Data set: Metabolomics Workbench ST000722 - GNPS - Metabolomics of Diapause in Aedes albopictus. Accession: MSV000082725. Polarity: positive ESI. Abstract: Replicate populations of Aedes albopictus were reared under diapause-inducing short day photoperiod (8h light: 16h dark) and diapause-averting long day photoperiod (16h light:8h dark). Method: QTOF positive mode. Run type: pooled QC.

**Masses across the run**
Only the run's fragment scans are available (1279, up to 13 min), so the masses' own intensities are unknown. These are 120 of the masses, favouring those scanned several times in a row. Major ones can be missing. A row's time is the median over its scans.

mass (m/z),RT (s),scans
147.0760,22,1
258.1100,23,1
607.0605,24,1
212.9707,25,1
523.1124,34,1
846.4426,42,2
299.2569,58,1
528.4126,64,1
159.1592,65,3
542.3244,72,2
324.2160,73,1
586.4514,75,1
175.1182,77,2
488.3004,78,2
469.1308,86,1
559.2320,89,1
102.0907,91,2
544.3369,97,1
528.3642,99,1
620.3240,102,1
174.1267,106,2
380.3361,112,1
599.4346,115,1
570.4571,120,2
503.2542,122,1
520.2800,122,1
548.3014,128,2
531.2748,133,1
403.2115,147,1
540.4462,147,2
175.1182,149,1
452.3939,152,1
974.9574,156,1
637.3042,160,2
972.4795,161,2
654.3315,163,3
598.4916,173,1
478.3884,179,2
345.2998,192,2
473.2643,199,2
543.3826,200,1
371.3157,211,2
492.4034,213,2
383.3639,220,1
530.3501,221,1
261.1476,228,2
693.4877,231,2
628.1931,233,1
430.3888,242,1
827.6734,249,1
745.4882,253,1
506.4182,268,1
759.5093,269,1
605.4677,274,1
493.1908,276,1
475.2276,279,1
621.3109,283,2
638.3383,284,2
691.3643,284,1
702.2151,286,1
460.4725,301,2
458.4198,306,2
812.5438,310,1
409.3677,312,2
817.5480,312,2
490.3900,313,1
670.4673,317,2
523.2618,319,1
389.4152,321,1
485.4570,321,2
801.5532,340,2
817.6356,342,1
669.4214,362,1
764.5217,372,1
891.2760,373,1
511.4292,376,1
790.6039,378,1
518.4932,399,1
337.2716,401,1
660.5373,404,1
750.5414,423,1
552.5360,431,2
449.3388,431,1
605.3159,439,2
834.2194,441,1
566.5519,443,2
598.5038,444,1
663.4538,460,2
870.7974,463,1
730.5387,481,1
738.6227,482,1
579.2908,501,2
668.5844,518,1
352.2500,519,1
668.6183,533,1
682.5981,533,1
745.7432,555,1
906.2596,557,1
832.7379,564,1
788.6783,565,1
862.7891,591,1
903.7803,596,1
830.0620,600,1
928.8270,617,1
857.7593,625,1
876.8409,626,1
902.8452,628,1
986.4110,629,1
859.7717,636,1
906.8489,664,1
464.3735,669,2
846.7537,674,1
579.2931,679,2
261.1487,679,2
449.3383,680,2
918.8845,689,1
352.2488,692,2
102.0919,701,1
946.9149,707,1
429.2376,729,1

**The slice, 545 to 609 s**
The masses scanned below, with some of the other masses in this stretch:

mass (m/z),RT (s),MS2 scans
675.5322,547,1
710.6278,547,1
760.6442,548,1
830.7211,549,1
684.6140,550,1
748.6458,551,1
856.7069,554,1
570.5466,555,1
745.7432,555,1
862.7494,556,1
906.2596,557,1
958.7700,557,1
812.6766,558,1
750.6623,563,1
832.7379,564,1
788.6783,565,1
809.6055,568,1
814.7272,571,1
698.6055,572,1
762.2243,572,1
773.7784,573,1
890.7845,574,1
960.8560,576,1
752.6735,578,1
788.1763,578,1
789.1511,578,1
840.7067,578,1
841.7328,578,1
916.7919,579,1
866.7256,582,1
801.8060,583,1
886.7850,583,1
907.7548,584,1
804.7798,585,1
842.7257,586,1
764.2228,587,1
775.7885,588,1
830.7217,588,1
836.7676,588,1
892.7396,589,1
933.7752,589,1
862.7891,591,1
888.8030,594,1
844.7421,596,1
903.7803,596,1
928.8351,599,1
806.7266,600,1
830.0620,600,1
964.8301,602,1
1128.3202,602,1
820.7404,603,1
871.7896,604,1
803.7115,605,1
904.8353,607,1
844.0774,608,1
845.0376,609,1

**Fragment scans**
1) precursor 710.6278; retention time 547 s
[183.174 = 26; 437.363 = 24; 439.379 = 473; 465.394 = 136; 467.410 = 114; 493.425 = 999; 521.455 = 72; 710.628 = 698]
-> [M+NH4]+ of TG 40:1, C43H80O6 (rule-based lipid annotation).
Peaks:
  439.379 C27H51O4+
  465.394 C29H53O4+
  467.410 C29H55O4+
  493.425 C31H57O4+
  521.455 C33H61O4+ loss of C10H23NO2
  710.628 C43H84NO6+ precursor

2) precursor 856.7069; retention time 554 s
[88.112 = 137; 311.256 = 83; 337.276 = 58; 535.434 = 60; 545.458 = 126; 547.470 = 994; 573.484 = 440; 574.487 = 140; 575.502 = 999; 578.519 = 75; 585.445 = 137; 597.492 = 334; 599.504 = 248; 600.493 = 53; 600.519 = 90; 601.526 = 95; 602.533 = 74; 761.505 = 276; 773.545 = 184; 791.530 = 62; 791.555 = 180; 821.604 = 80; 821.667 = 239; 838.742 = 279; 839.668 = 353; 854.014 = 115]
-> Neutral losses: H2O + NH3 to 821.667. Small ions: 88.112 C5H14N+.

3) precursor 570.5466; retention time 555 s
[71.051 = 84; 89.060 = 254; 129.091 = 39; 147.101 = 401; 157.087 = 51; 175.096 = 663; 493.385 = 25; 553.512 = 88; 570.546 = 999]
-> Formula candidates: C35H72NO4+, score 0.84. Under C35H72NO4+: assigned product ions: 175.096 C8H15O4+, 147.101 C7H15O3+, 129.091 C7H13O2+.

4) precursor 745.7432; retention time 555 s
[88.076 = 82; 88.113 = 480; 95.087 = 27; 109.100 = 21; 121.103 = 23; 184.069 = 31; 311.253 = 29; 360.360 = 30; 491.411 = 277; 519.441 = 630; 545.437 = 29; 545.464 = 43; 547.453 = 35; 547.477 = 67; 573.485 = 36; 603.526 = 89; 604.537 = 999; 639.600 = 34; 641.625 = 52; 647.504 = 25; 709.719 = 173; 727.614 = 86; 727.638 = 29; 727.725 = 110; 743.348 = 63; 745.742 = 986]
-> Neutral losses: 2 H2O to 709.719. Small ions: 88.113 C5H14N+, 88.076 C4H10NO+.

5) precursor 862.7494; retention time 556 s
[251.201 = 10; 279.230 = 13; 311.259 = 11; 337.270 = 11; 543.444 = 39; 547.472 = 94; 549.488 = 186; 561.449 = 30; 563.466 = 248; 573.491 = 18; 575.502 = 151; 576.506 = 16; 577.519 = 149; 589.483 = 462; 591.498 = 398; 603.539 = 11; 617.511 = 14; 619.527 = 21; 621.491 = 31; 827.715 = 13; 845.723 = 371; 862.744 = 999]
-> C53H100NO7+; most likely C53H96O7 as [M+NH4]+. No structure assigned. Class: Glycerolipids.
Peaks:
  547.472 C35H63O4+
  549.488 C35H65O4+
  561.449 C35H61O5+
  563.466 C35H63O5+
  575.502 C37H67O4+
  577.519 C37H69O4+
  589.483 C37H65O5+
  591.498 C37H67O5+
  619.527 C39H71O5+
  845.723 C53H97O7+ loss of NH3
  862.744 C53H100NO7+ precursor

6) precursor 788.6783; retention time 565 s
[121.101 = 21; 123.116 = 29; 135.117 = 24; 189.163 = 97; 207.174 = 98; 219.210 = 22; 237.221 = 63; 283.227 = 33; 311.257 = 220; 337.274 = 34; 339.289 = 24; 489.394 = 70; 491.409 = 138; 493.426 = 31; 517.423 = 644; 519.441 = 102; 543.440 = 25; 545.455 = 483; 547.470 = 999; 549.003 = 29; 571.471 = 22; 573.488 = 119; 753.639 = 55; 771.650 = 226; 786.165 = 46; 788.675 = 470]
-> Lipid: TG 46:4 (C49H86O6, [M+NH4]+).
Peaks:
  189.163 C14H21+
  207.174 C14H23O+
  237.221 C16H29O+
  311.257 C19H35O3+
  489.394 C31H53O4+
  491.409 C31H55O4+
  517.423 C33H57O4+
  519.441 C33H59O4+
  545.455 C35H61O4+
  547.470 C35H63O4+
  573.488 C37H65O4+
  753.639 C49H85O5+ loss of H2O + NH3
  771.650 C49H87O6+ loss of NH3
  788.675 C49H90NO6+ precursor

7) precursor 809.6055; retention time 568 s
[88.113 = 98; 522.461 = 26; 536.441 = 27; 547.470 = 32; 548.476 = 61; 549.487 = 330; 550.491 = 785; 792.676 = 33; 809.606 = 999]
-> Comes out with scan 6, and the two masses fit one molecule, C49H86O6, as [M+NH4]+ there and [M+K]+ here. So this ion is probably C49H86KO6+.
Peaks:
  547.470 C35H63O4+
  549.487 C35H65O4+
  809.606 C49H86KO6+ precursor

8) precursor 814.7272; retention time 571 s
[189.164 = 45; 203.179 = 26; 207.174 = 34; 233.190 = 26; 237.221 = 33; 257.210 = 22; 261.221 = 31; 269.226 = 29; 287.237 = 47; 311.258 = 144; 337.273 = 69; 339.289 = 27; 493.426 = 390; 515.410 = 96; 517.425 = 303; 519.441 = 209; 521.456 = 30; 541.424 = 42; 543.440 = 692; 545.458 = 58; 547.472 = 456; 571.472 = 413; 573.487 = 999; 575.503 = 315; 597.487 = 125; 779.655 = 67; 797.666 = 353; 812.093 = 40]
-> Tentative composition C52H96NO5+.
Peaks:
  189.164 C14H21+
  287.237 C20H31O+
  311.258 C19H35O3+
  337.273 C21H37O3+
  493.426 C31H57O4+
  515.410 C33H55O4+
  517.425 C33H57O4+
  519.441 C33H59O4+
  543.440 C35H59O4+
  545.458 C35H61O4+
  547.472 C35H63O4+
  571.472 C37H63O4+
  573.487 C37H65O4+
  575.503 C37H67O4+

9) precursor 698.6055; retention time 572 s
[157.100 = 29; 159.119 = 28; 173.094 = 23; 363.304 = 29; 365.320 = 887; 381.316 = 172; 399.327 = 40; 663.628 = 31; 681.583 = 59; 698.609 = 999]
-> C45H80NO4+; most likely C45H76O4 as [M+NH4]+. No structure assigned. Class: Steroids and steroid derivatives.
Peaks:
  365.320 C27H41+
  381.316 C27H41O+
  399.327 C27H43O2+
  681.583 C45H77O4+ loss of NH3
  698.609 C45H80NO4+ precursor
Ranked candidates for C45H76O4 [M+NH4]+:
  CCCCCCCCC=CCCCCCCCC(=O)OC1CCC2(C)C3CCC4(C)C(C(C)CCCC(C)C)CCC4C34C=CC2(C1)OO4 (in silico): 14%
  CCCCCC=CCC=CCCCCCCCC(=O)OC1CCC2(C)C(=CC(OO)C3C2CCC2(C)C(C(C)CCCC(C)C)CCC32)C1: 6%
  other: 80%

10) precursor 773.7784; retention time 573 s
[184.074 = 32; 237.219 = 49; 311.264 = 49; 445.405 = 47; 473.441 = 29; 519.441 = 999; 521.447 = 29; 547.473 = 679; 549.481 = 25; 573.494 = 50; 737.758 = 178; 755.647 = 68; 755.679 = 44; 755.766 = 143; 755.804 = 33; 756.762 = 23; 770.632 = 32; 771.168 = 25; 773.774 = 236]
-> Neutral losses: H2O to 755.766, 2 H2O to 737.758.

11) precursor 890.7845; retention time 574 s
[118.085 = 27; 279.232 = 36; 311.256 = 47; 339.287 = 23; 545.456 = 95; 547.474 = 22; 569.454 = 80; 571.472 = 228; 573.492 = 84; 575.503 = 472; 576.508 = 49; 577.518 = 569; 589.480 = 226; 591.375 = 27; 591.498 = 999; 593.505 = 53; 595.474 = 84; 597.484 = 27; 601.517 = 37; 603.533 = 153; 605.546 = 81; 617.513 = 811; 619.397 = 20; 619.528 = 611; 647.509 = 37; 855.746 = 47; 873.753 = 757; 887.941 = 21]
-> Tentative composition C55H104NO7+.
Peaks:
  311.256 C19H35O3+
  545.456 C35H61O4+
  575.503 C37H67O4+
  577.518 C37H69O4+
  589.480 C37H65O5+
  591.498 C37H67O5+
  603.533 C39H71O4+
  605.546 C39H73O4+
  617.513 C39H69O5+
  619.528 C39H71O5+
  855.746 C55H99O6+ loss of H2O + NH3
  873.753 C55H101O7+ loss of NH3

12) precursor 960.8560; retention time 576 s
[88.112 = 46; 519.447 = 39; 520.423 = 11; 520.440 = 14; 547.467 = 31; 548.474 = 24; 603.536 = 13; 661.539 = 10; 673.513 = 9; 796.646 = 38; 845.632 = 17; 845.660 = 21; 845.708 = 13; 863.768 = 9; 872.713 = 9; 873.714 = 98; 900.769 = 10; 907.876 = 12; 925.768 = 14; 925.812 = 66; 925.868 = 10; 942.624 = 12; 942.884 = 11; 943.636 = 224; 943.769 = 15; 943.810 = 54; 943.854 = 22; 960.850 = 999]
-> Neutral losses: H2O + NH3 to 925.812. Small ions: 88.112 C5H14N+.

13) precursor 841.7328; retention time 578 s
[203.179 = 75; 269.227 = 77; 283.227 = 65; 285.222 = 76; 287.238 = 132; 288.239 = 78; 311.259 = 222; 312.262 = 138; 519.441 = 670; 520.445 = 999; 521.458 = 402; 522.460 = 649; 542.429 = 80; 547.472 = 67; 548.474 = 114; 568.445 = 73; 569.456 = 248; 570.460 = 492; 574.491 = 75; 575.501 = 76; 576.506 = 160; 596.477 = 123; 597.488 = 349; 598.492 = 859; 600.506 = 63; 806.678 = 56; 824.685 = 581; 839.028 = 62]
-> Tentative composition C52H98NaO6+. Another ion of the same compound would help confirm this.
Peaks:
  203.179 C15H23+
  269.227 C20H29+
  283.227 C17H31O3+
  285.222 C20H29O+
  287.238 C20H31O+
  311.259 C19H35O3+
  521.458 C33H61O4+
  569.456 C35H62NaO4+
  597.488 C37H66NaO4+

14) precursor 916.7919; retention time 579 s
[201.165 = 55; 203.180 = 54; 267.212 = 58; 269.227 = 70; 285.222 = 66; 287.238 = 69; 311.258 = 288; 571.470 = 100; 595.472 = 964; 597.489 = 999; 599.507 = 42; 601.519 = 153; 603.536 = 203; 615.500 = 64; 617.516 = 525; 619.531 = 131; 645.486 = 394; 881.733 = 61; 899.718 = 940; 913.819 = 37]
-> The ion is C57H106NO7+. This scan alone may not settle the call.

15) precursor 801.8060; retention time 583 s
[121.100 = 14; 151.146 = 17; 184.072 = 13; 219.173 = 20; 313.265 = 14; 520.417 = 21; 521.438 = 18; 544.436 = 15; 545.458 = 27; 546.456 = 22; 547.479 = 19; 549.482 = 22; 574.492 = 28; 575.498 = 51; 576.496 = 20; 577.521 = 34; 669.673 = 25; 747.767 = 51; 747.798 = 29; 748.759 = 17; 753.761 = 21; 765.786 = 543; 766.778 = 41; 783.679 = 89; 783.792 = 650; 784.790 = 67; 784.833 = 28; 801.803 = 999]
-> Neutral losses: H2O to 783.792, 2 H2O to 765.786.

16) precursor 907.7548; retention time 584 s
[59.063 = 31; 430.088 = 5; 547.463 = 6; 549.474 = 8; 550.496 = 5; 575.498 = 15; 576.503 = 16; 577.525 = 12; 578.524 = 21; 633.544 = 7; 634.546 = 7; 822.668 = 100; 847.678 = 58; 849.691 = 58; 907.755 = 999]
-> Tentative composition C57H99N2O6+. Another ion of the same compound would help confirm this.
Peaks:
  550.496 C38H64NO+
  633.544 C40H73O5+
  847.678 C55H91O6+ loss of C2H8N2
  849.691 C55H93O6+ loss of C2H6N2
  907.755 C57H99N2O6+ precursor

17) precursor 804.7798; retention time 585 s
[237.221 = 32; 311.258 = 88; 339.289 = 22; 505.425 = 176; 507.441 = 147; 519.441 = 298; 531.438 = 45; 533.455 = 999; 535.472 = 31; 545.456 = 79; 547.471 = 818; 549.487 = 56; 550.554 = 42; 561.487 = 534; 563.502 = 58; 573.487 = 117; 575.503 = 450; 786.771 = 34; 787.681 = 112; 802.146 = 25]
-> Tentative composition C52H102NO4+. Some main peaks are unassigned, so the spectrum may be mixed.

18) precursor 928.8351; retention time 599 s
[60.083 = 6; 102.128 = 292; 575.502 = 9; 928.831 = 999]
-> Tentative composition C59H110NO6+. This scan alone may not settle the call.

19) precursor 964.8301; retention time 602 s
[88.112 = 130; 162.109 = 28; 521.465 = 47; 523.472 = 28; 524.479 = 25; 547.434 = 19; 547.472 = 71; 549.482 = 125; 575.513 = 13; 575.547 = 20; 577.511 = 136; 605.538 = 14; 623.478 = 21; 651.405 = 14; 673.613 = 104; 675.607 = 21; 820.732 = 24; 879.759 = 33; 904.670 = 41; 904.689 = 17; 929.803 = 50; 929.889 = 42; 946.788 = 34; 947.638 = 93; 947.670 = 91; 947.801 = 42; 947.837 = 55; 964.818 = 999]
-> Tentative composition C62H110NO6+. This scan alone may not settle the call.

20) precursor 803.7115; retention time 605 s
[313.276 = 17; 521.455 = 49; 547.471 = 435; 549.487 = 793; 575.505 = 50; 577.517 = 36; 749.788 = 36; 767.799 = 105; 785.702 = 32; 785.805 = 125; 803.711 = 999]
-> Tentative composition C51H95O6+.
Peaks:
  521.455 C33H61O4+
  547.471 C35H63O4+
  549.487 C35H65O4+
  575.505 C37H67O4+
  577.517 C37H69O4+
  785.702 C51H93O5+ loss of H2O
  803.711 C51H95O6+ precursor

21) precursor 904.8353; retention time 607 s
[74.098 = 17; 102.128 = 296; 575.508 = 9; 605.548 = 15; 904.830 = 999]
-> Tentative composition C57H110NO6+.
Peaks:
  605.548 C39H73O4+
  904.830 C57H110NO6+ precursor

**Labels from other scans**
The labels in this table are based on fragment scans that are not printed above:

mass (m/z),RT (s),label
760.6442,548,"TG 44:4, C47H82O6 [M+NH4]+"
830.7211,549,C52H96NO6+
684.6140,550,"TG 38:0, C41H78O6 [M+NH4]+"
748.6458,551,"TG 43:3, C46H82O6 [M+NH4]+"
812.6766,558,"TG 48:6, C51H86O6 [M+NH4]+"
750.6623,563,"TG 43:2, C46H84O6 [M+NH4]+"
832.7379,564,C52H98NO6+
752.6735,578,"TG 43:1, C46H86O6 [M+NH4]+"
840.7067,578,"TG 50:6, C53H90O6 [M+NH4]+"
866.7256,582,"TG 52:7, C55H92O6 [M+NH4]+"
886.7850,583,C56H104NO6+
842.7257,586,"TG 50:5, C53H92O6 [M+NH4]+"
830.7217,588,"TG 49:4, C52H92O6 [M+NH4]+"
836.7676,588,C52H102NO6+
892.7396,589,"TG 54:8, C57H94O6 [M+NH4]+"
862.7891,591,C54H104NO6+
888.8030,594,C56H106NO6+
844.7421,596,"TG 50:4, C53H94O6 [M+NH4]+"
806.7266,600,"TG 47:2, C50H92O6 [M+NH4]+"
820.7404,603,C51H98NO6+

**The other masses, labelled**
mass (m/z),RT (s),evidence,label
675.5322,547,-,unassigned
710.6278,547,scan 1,"TG 40:1, C43H80O6 [M+NH4]+"
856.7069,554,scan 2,unassigned
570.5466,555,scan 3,unassigned
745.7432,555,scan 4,unassigned
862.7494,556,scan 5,probably C53H96O7 [M+NH4]+
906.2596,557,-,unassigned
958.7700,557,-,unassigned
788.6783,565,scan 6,"TG 46:4, C49H86O6 [M+NH4]+"
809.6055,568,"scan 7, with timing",probably [M+K]+ of the molecule that gives 788.6783 (TG 46:4)
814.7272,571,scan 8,tentatively C52H96NO5+
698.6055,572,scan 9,probably C45H76O4 [M+NH4]+
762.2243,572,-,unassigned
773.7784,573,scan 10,unassigned
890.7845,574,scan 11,tentatively C55H104NO7+
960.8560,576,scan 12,unassigned
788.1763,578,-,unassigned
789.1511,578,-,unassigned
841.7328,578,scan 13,tentatively C52H98NaO6+
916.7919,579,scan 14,probably C57H106NO7+
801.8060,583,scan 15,unassigned
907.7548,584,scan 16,tentatively C57H99N2O6+
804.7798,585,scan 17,tentatively C52H102NO4+ (the spectrum may be mixed)
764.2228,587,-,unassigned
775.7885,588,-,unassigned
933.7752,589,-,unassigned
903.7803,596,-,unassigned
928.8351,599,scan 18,tentatively C59H110NO6+
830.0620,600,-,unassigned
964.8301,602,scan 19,tentatively C62H110NO6+
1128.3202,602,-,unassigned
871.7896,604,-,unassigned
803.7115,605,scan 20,tentatively C51H95O6+
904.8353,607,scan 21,tentatively C57H110NO6+
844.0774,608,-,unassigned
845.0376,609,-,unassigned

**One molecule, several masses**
- At 565 s, 2 masses probably come from one molecule, TG 46:4 (C49H86O6): 788.6783 [M+NH4]+ and 809.6055 [M+K]+.